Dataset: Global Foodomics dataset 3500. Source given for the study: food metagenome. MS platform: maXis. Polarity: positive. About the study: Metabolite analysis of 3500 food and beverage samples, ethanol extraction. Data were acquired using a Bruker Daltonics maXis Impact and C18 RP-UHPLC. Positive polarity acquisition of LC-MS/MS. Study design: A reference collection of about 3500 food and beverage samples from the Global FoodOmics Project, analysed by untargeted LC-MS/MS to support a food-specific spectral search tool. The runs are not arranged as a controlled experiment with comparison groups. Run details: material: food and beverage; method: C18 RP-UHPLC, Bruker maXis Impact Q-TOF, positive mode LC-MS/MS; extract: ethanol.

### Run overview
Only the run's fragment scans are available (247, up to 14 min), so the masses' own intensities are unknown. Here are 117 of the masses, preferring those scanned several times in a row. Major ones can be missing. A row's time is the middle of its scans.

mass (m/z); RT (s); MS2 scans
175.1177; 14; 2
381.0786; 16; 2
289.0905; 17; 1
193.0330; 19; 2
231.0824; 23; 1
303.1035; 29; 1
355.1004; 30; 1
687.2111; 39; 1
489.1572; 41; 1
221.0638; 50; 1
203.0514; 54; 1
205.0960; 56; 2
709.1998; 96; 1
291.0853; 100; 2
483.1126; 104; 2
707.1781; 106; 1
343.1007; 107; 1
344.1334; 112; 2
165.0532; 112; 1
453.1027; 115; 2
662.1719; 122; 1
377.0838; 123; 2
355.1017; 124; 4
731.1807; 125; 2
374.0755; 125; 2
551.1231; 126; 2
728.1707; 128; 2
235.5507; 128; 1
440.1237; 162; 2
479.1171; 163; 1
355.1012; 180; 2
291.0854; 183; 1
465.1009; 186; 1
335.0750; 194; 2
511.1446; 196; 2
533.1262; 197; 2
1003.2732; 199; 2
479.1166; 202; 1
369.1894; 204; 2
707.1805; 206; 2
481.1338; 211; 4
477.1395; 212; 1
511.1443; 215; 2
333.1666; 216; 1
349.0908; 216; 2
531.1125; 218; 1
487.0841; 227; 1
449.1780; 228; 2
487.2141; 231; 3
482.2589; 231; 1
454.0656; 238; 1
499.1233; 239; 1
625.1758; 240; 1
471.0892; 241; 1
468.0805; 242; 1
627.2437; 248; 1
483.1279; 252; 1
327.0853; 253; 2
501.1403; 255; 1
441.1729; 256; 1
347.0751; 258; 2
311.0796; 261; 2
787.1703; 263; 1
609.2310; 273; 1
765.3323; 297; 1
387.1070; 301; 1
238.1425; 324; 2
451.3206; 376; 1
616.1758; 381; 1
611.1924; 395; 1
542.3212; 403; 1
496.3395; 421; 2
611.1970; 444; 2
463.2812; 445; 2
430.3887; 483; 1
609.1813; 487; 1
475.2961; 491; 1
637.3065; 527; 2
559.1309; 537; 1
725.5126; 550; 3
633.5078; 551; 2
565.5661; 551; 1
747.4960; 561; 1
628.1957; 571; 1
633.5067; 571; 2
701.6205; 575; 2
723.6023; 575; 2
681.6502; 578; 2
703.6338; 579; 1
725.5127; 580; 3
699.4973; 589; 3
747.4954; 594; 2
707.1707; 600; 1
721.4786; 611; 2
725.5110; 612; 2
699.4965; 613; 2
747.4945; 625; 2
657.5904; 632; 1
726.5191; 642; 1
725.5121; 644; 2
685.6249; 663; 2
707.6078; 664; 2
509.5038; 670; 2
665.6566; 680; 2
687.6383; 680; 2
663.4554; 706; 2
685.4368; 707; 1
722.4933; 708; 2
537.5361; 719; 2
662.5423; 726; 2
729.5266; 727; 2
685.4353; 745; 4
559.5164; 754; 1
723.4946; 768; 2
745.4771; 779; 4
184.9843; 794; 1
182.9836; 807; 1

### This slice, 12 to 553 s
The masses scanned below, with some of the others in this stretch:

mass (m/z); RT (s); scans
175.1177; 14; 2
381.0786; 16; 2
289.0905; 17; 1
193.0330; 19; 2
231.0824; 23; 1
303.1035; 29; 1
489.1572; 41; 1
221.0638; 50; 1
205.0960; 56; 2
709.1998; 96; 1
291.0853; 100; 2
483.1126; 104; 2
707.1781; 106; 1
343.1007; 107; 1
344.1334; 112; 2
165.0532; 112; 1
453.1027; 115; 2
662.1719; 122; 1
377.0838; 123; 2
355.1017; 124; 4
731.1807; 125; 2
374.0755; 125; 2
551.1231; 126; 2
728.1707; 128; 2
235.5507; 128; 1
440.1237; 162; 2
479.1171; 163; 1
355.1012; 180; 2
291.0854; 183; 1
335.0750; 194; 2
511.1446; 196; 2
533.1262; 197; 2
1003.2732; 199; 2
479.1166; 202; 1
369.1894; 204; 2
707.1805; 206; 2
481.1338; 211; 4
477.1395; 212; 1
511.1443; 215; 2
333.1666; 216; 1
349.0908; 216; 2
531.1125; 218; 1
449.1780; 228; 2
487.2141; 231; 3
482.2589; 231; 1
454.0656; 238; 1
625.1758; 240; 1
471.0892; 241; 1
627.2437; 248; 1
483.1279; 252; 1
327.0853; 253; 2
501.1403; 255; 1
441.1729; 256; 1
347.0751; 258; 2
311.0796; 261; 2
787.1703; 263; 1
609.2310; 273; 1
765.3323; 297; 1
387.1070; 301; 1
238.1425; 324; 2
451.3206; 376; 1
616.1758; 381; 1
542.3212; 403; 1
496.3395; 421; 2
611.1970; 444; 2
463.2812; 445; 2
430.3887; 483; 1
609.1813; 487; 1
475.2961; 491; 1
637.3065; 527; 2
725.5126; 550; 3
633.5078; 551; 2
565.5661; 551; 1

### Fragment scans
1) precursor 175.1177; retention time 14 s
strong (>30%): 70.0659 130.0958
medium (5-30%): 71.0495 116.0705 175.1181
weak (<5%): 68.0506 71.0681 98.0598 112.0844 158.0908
Likely Arginine, NC(N)=NCCCC(N)C(=O)O (C6H14N4O2, [M+H]+). (p = 0.85). Likely class: Carboxylic acids and derivatives.
Structure candidates for C6H14N4O2 [M+H]+, most likely first:
Arginine, NC(N)=NCCCC(N)C(=O)O: 85%
other: 15%
Peak assignments:
70.0659 C4H8N+
71.0495 C4H7O+
112.0844 C5H10N3+ (CH5NO2 lost)
116.0705 C5H10NO2+ from *CCCC(N)C(=O)O
130.0958 C5H12N3O+ (CH3NO lost)
175.1181 C6H15N4O2+ precursor

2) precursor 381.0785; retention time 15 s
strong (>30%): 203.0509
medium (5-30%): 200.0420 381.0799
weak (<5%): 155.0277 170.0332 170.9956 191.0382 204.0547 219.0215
Likely formula C15H18O10 ([M+Na]+, ion C15H18NaO10+). This scan alone may not settle the call. (p = 0.72).
Peak assignments:
203.0509 C6H12NaO6+
381.0799 C15H18NaO10+ precursor

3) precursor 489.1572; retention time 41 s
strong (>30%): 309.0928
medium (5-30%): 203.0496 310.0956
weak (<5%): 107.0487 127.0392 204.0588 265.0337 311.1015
Tentative composition C20H26N4NaO9+. This ion alone may not settle the call. (p = 0.86)

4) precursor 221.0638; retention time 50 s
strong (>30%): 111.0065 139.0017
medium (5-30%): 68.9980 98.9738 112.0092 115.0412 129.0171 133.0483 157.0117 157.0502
Likely formula C8H12O7 ([M+H]+, ion C8H13O7+). (p = 1.00). Likely class: Carboxylic acids and derivatives.
Structure candidates for C8H12O7 [M+H]+, most likely first:
2-(2-ethoxy-2-oxoethyl)-2-hydroxybutanedioic acid, CCOC(=O)CC(O)(CC(=O)O)C(=O)O: 40%
Citronensauredimethylester, COC(=O)CC(O)(CC(=O)OC)C(=O)O: 4%
3-ethoxycarbonyl-3-hydroxypentanedioic acid, CCOC(=O)C(O)(CC(=O)O)CC(=O)O: 3%
other: 53%
Peak assignments:
68.9980 C3HO2+
111.0065 C5H3O3+
129.0171 C5H5O4+ (C3H8O3 lost)
133.0483 C5H9O4+ (C3H4O3 lost)
157.0117 C6H5O5+

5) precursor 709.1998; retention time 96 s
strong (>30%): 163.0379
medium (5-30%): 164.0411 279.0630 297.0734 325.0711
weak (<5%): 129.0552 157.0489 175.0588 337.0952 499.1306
Likely formula C32H36O18 ([M+H]+, ion C32H37O18+). (p = 0.91).
Peak assignments:
129.0552 C6H9O3+
157.0489 C7H9O4+
163.0379 C9H7O3+
175.0588 C7H11O5+
279.0630 C17H11O4+
297.0734 C17H13O5+

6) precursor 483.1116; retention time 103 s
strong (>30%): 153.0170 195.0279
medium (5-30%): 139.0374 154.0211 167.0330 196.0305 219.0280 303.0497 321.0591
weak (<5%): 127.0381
Tentatively O=C1c2c(O)cc(O)cc2OC(c2cc(O)c(O)c(OC3OC(CO)C(O)C(O)C3O)c2)C1O or a related isomer (C21H22O13, [M+H]+). (p = 0.50). Likely class: Flavonoids.
Peak assignments:
127.0381 C6H7O3+
139.0374 C7H7O3+
153.0170 C7H5O4+
167.0330 C8H7O4+
195.0279 C9H7O5+
219.0280 C11H7O5+
303.0497 C15H11O7+
321.0591 C15H13O8+

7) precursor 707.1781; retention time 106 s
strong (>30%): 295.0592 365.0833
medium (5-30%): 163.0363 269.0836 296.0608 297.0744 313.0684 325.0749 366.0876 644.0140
Tentative composition C30H36NaO18+. (p = 0.51).
Peak assignments:
269.0836 C9H17O9+

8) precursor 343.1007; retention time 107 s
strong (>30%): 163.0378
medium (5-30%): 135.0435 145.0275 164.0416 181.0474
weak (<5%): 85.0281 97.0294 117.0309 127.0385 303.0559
Tentatively Caffeic acid hexoside, O=C(C=Cc1ccc(O)c(O)c1)OC1OC(CO)C(O)C(O)C1O or a related isomer (C15H18O9, [M+H]+). (p = 0.60).
Peak assignments:
135.0435 C8H7O2+
145.0275 C9H5O2+
163.0378 C9H7O3+
181.0474 C9H9O4+

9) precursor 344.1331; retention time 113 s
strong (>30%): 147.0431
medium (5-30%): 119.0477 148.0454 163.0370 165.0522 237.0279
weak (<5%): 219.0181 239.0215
Tentatively Coumaroyl Hexoside, O=C(C=Cc1ccc(O)cc1)OC1OC(CO)C(O)C(O)C1O or a related isomer (C15H18O8, [M+NH4]+). (p = 0.56).
Peak assignments:
119.0477 C8H7O+
147.0431 C9H7O2+
163.0370 C9H7O3+
165.0522 C9H9O3+

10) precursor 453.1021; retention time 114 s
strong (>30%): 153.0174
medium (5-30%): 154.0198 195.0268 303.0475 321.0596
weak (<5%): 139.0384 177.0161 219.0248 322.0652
Likely formula C20H20O12 ([M+H]+, ion C20H21O12+). (p = 0.99).
Structure candidates for C20H20O12 [M+H]+, most likely first:
O=C1c2c(O)cc(O)cc2OC(c2cc(O)c(O)c(O)c2)C1OC1OC(CO)C(O)C1O (in silico): 10%
O=C1c2c(O)cc(O)cc2OC(c2cc(O)c(O)c(O)c2)C1OC1OCC(O)C(O)C1O: 9%
O=C1c2c(O)cc(OC3OCC(O)C(O)C3O)cc2OC(c2cc(O)c(O)c(O)c2)C1O (in silico): 7%
other: 74%
Peak assignments:
139.0384 C7H7O3+
153.0174 C7H5O4+
195.0268 C9H7O5+
303.0475 C15H11O7+
321.0596 C15H13O8+

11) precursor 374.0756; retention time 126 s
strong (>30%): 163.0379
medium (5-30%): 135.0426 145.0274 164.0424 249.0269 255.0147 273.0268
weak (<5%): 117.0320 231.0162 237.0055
Ranked ion formulas (unconfirmed): C13H17N3O8P+, score 0.11. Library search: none.

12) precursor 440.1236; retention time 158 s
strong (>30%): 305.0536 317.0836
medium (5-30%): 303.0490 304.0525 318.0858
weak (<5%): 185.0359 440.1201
Tentative composition C18H24NaO11+. The selected precursor is its M+1 isotope peak. (p = 0.53)

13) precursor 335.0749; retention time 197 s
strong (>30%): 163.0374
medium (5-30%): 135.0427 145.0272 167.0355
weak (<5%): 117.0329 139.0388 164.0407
Tentative composition C16H15O8+. (p = 0.59).
Peak assignments:
135.0427 C8H7O2+
145.0272 C9H5O2+
163.0374 C9H7O3+

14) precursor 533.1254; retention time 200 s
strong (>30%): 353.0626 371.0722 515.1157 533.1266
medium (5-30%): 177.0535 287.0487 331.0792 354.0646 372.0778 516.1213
Likely formula C23H26O13 ([M+Na]+, ion C23H26NaO13+). (p = 0.98).
Peak assignments:
177.0535 C10H9O3+
353.0626 C17H14NaO7+
515.1157 C23H24NaO12+ (H2O lost)
533.1266 C23H26NaO13+ precursor

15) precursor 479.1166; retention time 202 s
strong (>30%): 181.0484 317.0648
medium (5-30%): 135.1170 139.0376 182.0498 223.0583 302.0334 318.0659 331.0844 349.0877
Ion formula C22H23O12+; adduct and structure open. (p = 0.99).
Peak assignments:
135.1170 C10H15+
139.0376 C7H7O3+
181.0484 C9H9O4+
223.0583 C11H11O5+
317.0648 C16H13O7+
349.0877 C17H17O8+

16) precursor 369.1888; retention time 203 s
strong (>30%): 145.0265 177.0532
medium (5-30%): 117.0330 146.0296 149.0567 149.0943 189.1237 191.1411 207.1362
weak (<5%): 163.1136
Likely formula C19H28O7 ([M+H]+, ion C19H29O7+). (p = 0.96).
Peak assignments:
117.0330 C8H5O+
145.0265 C9H5O2+
149.0943 C10H13O+
177.0532 C10H9O3+
191.1411 C13H19O+
207.1362 C13H19O2+

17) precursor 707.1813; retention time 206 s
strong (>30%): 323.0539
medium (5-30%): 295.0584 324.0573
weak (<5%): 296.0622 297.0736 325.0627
Tentative composition C32H35O18+. (p = 0.80).
Peak assignments:
295.0584 C17H11O5+
323.0539 C18H11O6+

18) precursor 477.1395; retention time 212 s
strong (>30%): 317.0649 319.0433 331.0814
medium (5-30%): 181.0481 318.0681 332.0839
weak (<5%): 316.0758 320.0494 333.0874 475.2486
Tentative composition C23H25O11+. (p = 0.76).
Peak assignments:
181.0481 C9H9O4+
317.0649 C16H13O7+
319.0433 C15H11O8+
331.0814 C17H15O7+

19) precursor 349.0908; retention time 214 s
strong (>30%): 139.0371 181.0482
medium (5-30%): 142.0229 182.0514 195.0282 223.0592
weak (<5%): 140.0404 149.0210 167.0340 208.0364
Likely formula C17H16O8 ([M+H]+, ion C17H17O8+). (p = 0.98). Likely class: Flavonoids.
Structure candidates for C17H16O8 [M+H]+, most likely first:
2-(4-hydroxy-3,5-dimethoxyphenyl)chromene-2,3,5,7-tetrol, COc1cc(C2(O)Oc3cc(O)cc(O)c3C=C2O)cc(OC)c1O: 10%
COc1cc(OC)c2c(c1)OC(c1cc(O)c(O)c(O)c1)C(O)C2=O: 3%
other: 87%
Peak assignments:
139.0371 C7H7O3+
181.0482 C9H9O4+
195.0282 C9H7O5+
223.0592 C11H11O5+

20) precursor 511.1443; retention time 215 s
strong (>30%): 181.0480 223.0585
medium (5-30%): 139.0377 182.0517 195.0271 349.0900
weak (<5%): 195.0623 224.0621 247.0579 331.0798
Likely formula C23H26O13 ([M+H]+, ion C23H27O13+). (p = 0.99).
Structure candidates for C23H26O13 [M+H]+, most likely first:
COc1cc(C(=O)C(=Cc2c(O)cc(O)cc2O)OC2OC(CO)C(O)C(O)C2O)cc(OC)c1O: 10%
other: 90%
Peak assignments:
139.0377 C7H7O3+
181.0480 C9H9O4+
195.0271 C9H7O5+
223.0585 C11H11O5+
331.0798 C17H15O7+
349.0900 C17H17O8+

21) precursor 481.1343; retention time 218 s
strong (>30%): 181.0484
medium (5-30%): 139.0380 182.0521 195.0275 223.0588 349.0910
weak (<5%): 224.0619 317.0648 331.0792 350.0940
Likely formula C22H24O12 ([M+H]+, ion C22H25O12+). (p = 0.99).
Peak assignments:
139.0380 C7H7O3+
181.0484 C9H9O4+
195.0275 C9H7O5+
223.0588 C11H11O5+
349.0910 C17H17O8+

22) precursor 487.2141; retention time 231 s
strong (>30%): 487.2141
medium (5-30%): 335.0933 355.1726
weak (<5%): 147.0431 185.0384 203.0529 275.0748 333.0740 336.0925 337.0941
Likely formula C21H36O11 ([M+Na]+, ion C21H36NaO11+). (p = 0.97).
Peak assignments:
147.0431 C9H7O2+
275.0748 C11H15O8+
333.0740 C11H18NaO10+
487.2141 C21H36NaO11+ precursor

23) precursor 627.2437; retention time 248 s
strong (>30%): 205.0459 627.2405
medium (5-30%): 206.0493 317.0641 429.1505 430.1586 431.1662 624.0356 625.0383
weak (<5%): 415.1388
Likely formula C31H40O12 ([M+Na]+, ion C31H40NaO12+). (p = 0.91).
Structure candidates for C31H40O12 [M+Na]+, most likely first:
COc1cc(C(O)C(CO)Oc2c(OC)cc(C(O)C(CO)Oc3ccc(CCCO)cc3OC)cc2OC)ccc1O (in silico): 16%
COc1cc(C(O)C(CO)Oc2ccc(C(O)C(CO)Oc3c(OC)cc(CCCO)cc3OC)cc2OC)ccc1O: 15%
other: 69%
Peak assignments:
415.1388 C22H23O8+
627.2405 C31H40NaO12+ precursor

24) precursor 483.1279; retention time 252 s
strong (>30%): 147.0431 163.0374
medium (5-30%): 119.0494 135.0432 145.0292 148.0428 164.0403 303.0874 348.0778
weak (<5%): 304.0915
Ion formula C25H23O10+; adduct and structure open. (p = 1.00).
Peak assignments:
119.0494 C8H7O+
135.0432 C8H7O2+
147.0431 C9H7O2+
163.0374 C9H7O3+
303.0874 C16H15O6+

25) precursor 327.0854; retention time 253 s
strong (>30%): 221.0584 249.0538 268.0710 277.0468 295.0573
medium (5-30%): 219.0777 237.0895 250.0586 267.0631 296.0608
Likely formula C18H14O6 ([M+H]+, ion C18H15O6+). (p = 0.98). Likely class: Naphthalenes.
Structure candidates for C18H14O6 [M+H]+, most likely first:
COC(=O)c1cc(-c2ccc(O)c(O)c2)c2cc(O)c(O)cc2c1 (in silico): 15%
COC(=O)c1ccc2cc(C=Cc3ccc(O)c(O)c3)oc2c1O: 3%
other: 82%
Peak assignments:
219.0777 C16H11O+
221.0584 C15H9O2+
237.0895 C16H13O2+ (C2H2O4 lost)
249.0538 C16H9O3+ (C2H6O3 lost)
267.0631 C16H11O4+ (C2H4O2 lost)
277.0468 C17H9O4+
295.0573 C17H11O5+ (CH4O lost)

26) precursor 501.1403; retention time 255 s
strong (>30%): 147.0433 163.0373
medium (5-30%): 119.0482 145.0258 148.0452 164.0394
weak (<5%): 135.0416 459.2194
Likely formula C25H24O11 ([M+H]+, ion C25H25O11+). (p = 0.99). Likely class: Organooxygen compounds.
Structure candidates for C25H24O11 [M+H]+, most likely first:
O=C(C=Cc1ccc(O)c(O)c1)OC1CC(O)(C(=O)O)CC(O)C1OC(=O)C=Cc1ccc(O)cc1: 6%
O=C(C=Cc1cccc(O)c1)OC1CC(O)(C(=O)O)CC(O)C1OC(=O)C=Cc1ccc(O)c(O)c1: 6%
other: 88%
Peak assignments:
119.0482 C8H7O+
135.0416 C8H7O2+
145.0258 C9H5O2+
147.0433 C9H7O2+
163.0373 C9H7O3+

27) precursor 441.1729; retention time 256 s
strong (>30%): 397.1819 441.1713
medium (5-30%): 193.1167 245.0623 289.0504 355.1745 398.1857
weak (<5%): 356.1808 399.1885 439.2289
Likely formula C19H30O10 ([M+Na]+, ion C19H30NaO10+). (p = 0.92).
Peak assignments:
193.1167 C10H18NaO2+
355.1745 C18H27O7+ (CH3NaO3 lost)
397.1819 C18H30NaO8+ (CO2 lost)
441.1713 C19H30NaO10+ precursor

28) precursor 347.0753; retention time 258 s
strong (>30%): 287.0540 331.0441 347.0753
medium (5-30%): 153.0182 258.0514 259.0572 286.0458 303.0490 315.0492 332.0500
Level 3: C17H14O8 | [M+H]+ | Syringetin or isomer | c1(OC)cc(-c2oc3cc(O)cc(O)c3c(=O)c2O)cc(OC)c1O. Compound class: Flavonoids.
Peak assignments:
153.0182 C7H5O4+
259.0572 C14H11O5+ (C3H4O3 lost)
287.0540 C15H11O6+ (C2H4O2 lost)
303.0490 C15H11O7+ (C2H4O lost)
315.0492 C16H11O7+ (CH4O lost)
331.0441 C16H11O8+ (CH4 lost)
347.0753 C17H15O8+ precursor

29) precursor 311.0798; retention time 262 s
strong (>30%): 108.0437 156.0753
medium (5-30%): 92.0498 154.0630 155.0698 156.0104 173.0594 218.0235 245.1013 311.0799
Likely Sulfadimethoxine, COc1cc(NS(=O)(=O)c2ccc(N)cc2)nc(OC)n1 (C12H14N4O4S, [M+H]+). (p = 0.79).
Structure candidates for C12H14N4O4S [M+H]+, most likely first:
Sulfadimethoxine, COc1cc(NS(=O)(=O)c2ccc(N)cc2)nc(OC)n1: 79%
sulphamoprine, COc1cc(OC)nc(NS(=O)(=O)c2ccc(N)cc2)n1: 9%
Sulfadoxine, COc1ncnc(NS(=O)(=O)c2ccc(N)cc2)c1OC: 5%
other: 7%
Peak assignments:
92.0498 C6H6N+ from *c1ccc(N)cc1
108.0437 C6H6NO+
155.0698 C8H11O3+
156.0104 C6H6NO2S+ from *S(=O)(=O)c1ccc(N)cc1
156.0753 C6H10N3O2+ from *Nc1cc(OC)nc(OC)n1
245.1013 C12H13N4O2+ (H2O2S lost)
311.0799 C12H15N4O4S+ precursor

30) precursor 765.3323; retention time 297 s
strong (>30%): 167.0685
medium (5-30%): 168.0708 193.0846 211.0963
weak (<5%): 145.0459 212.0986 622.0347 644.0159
Tentative composition C38H53O16+. (p = 0.67).
Peak assignments:
167.0685 C9H11O3+
193.0846 C11H13O3+
211.0963 C11H15O4+

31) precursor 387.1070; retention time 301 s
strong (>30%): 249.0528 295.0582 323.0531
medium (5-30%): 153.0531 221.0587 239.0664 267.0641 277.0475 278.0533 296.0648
Likely formula C20H18O8 ([M+H]+, ion C20H19O8+). (p = 0.95).
Structure candidates for C20H18O8 [M+H]+, most likely first:
COC(=O)C=Cc1cc(O)c2c(c1)C(C(=O)OC)C(c1ccc(O)c(O)c1)O2: 50%
COC(=O)C1=Cc2cc(O)c(O)cc2C(c2ccc(O)c(O)c2)C1C(=O)OC: 6%
COC(=O)C1c2c(C=CC(=O)O)ccc(OC)c2OC1c1ccc(O)c(O)c1: 4%
other: 40%
Peak assignments:
153.0531 C8H9O3+
221.0587 C15H9O2+
239.0664 C15H11O3+
249.0528 C16H9O3+
267.0641 C16H11O4+
277.0475 C17H9O4+
295.0582 C17H11O5+ (C3H8O3 lost)
323.0531 C18H11O6+

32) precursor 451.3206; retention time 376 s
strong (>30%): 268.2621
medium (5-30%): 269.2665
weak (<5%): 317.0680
Tentatively CCCCCCCCCCCCCC(=O)NCCC[N+](C)(C)CC(O)CS(=O)(=O)[O-] or a related isomer (C22H46N2O5S, [M+H]+). (p = 0.68).
Peak assignments:
268.2621 C17H34NO+

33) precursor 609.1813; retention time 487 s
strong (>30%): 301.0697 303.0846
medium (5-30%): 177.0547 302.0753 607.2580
Ion formula C28H33O15+; adduct and structure open. (p = 1.00). Likely class: Flavonoids.
Structure candidates for C28H32O15 [M+H]+, most likely first:
Diosmin, COc1ccc(-c2cc(=O)c3c(O)cc(OC4OC(COC5OC(C)C(O)C(O)C5O)C(O)C(O)C4O)cc3o2)cc1O: 17%
other: 83%
Peak assignments:
177.0547 C10H9O3+
301.0697 C16H13O6+
303.0846 C16H15O6+

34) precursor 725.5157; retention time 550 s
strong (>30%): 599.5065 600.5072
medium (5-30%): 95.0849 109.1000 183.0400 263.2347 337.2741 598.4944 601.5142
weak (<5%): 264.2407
Ion formula C41H74O8P+; adduct and structure open.

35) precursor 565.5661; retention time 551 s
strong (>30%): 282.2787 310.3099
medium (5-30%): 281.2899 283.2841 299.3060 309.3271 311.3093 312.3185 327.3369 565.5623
Tentatively N-[2-(hexadecanoylamino)ethyl]octadecanamide, CCCCCCCCCCCCCCCCCC(=O)NCCNC(=O)CCCCCCCCCCCCCCC or a related isomer (C36H72N2O2, [M+H]+). (p = 0.52). Likely class: Fatty Acyls.
Structure candidates for C36H72N2O2 [M+H]+, most likely first:
N-[2-(hexadecanoylamino)ethyl]octadecanamide, CCCCCCCCCCCCCCCCCC(=O)NCCNC(=O)CCCCCCCCCCCCCCC: 43%
other: 57%
Peak assignments:
282.2787 C18H36NO+
299.3060 C18H39N2O+
309.3271 C20H41N2+
310.3099 C20H40NO+
327.3369 C20H43N2O+
565.5623 C36H73N2O2+ precursor

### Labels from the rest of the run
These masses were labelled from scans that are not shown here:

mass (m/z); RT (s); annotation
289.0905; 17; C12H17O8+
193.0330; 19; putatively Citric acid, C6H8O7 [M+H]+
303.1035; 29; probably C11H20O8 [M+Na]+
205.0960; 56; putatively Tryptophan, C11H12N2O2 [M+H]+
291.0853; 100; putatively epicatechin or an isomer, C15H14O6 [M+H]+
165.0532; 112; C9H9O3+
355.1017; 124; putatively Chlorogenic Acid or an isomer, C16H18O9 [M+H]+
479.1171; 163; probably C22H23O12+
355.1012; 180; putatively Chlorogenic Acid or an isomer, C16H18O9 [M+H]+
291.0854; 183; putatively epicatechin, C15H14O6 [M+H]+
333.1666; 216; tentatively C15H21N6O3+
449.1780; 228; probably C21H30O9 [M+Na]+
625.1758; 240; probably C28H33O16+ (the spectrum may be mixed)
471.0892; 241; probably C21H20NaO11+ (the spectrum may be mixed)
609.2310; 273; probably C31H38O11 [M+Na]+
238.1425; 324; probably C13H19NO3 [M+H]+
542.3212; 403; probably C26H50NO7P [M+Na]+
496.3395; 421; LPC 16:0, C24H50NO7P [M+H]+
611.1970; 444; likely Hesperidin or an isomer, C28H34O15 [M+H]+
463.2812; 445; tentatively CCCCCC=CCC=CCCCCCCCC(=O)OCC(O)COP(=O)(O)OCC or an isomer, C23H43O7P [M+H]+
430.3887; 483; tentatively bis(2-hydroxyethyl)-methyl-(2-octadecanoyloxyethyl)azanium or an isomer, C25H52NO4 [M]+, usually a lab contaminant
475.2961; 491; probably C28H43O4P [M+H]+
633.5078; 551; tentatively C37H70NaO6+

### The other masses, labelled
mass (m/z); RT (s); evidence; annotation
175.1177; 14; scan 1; likely Arginine, C6H14N4O2 [M+H]+
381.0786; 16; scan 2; probably C15H18O10 [M+Na]+
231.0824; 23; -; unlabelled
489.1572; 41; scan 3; tentatively C20H26N4NaO9+
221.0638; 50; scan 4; probably C8H12O7 [M+H]+
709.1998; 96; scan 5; probably C32H36O18 [M+H]+
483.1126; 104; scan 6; tentatively O=C1c2c(O)cc(O)cc2OC(c2cc(O)c(O)c(OC3OC(CO)C(O)C(O)C3O)c2)C1O or an isomer, C21H22O13 [M+H]+
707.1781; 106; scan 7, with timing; probably [2M+Na]+ of the molecule that gives 343.1007 (tentatively Caffeic acid hexoside or an isomer)
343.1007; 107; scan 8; tentatively Caffeic acid hexoside or an isomer, C15H18O9 [M+H]+
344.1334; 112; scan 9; tentatively Coumaroyl Hexoside or an isomer, C15H18O8 [M+NH4]+
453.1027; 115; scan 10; probably C20H20O12 [M+H]+
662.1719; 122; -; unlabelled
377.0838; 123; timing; probably [M+Na]+ of the molecule that gives 355.1017 (putatively Chlorogenic Acid or an isomer)
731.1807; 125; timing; probably [2M+Na]+ of the molecule that gives 355.1017 (putatively Chlorogenic Acid or an isomer)
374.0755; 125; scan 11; unlabelled
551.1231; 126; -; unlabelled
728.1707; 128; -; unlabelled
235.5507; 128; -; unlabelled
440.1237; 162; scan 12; perhaps an isotope peak of C18H24NaO11+
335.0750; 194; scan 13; tentatively C16H15O8+
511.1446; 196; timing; probably [M+H]+ of the molecule that gives 533.1262 (C23H26O13)
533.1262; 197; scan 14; probably C23H26O13 [M+Na]+
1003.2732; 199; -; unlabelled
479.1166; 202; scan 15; C22H23O12+
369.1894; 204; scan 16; probably C19H28O7 [M+H]+
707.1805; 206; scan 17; tentatively C32H35O18+
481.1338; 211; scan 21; probably C22H24O12 [M+H]+
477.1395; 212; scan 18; tentatively C23H25O11+
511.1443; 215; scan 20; probably C23H26O13 [M+H]+
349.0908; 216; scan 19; probably C17H16O8 [M+H]+
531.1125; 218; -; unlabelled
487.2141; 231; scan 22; probably C21H36O11 [M+Na]+
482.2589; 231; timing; probably [M+NH4]+ of the molecule that gives 487.2141 (C21H36O11)
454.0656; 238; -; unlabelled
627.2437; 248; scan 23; probably C31H40O12 [M+Na]+
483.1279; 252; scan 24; C25H23O10+
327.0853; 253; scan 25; probably C18H14O6 [M+H]+
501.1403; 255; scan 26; probably C25H24O11 [M+H]+
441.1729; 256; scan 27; probably C19H30O10 [M+Na]+
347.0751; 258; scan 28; tentatively Syringetin or an isomer, C17H14O8 [M+H]+
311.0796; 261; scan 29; likely Sulfadimethoxine, C12H14N4O4S [M+H]+, often an added standard
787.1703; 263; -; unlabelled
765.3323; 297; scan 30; tentatively C38H53O16+
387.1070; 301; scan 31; probably C20H18O8 [M+H]+
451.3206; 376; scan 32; tentatively CCCCCCCCCCCCCC(=O)NCCC[N+](C)(C)CC(O)CS(=O)(=O)[O-] or an isomer, C22H46N2O5S [M+H]+, usually a lab contaminant
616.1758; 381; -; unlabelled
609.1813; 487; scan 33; C28H33O15+
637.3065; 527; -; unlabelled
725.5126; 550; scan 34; probably C41H74O8P+
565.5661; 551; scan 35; tentatively N-[2-(hexadecanoylamino)ethyl]octadecanamide or an isomer, C36H72N2O2 [M+H]+, usually a lab contaminant

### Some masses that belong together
- At 107 s, 2 masses probably come from one molecule, tentatively Caffeic acid hexoside or an isomer (C15H18O9): 343.1007 [M+H]+ and 707.1781 [2M+Na]+.
- At 124 s, 3 masses probably come from one molecule, putatively Chlorogenic Acid or an isomer (C16H18O9): 355.1017 [M+H]+, 377.0838 [M+Na]+ and 731.1807 [2M+Na]+.
- At 197 s, 2 masses probably come from one molecule, C23H26O13: 533.1262 [M+Na]+ and 511.1446 [M+H]+.
- At 231 s, 2 masses probably come from one molecule, C21H36O11: 487.2141 [M+Na]+ and 482.2589 [M+NH4]+.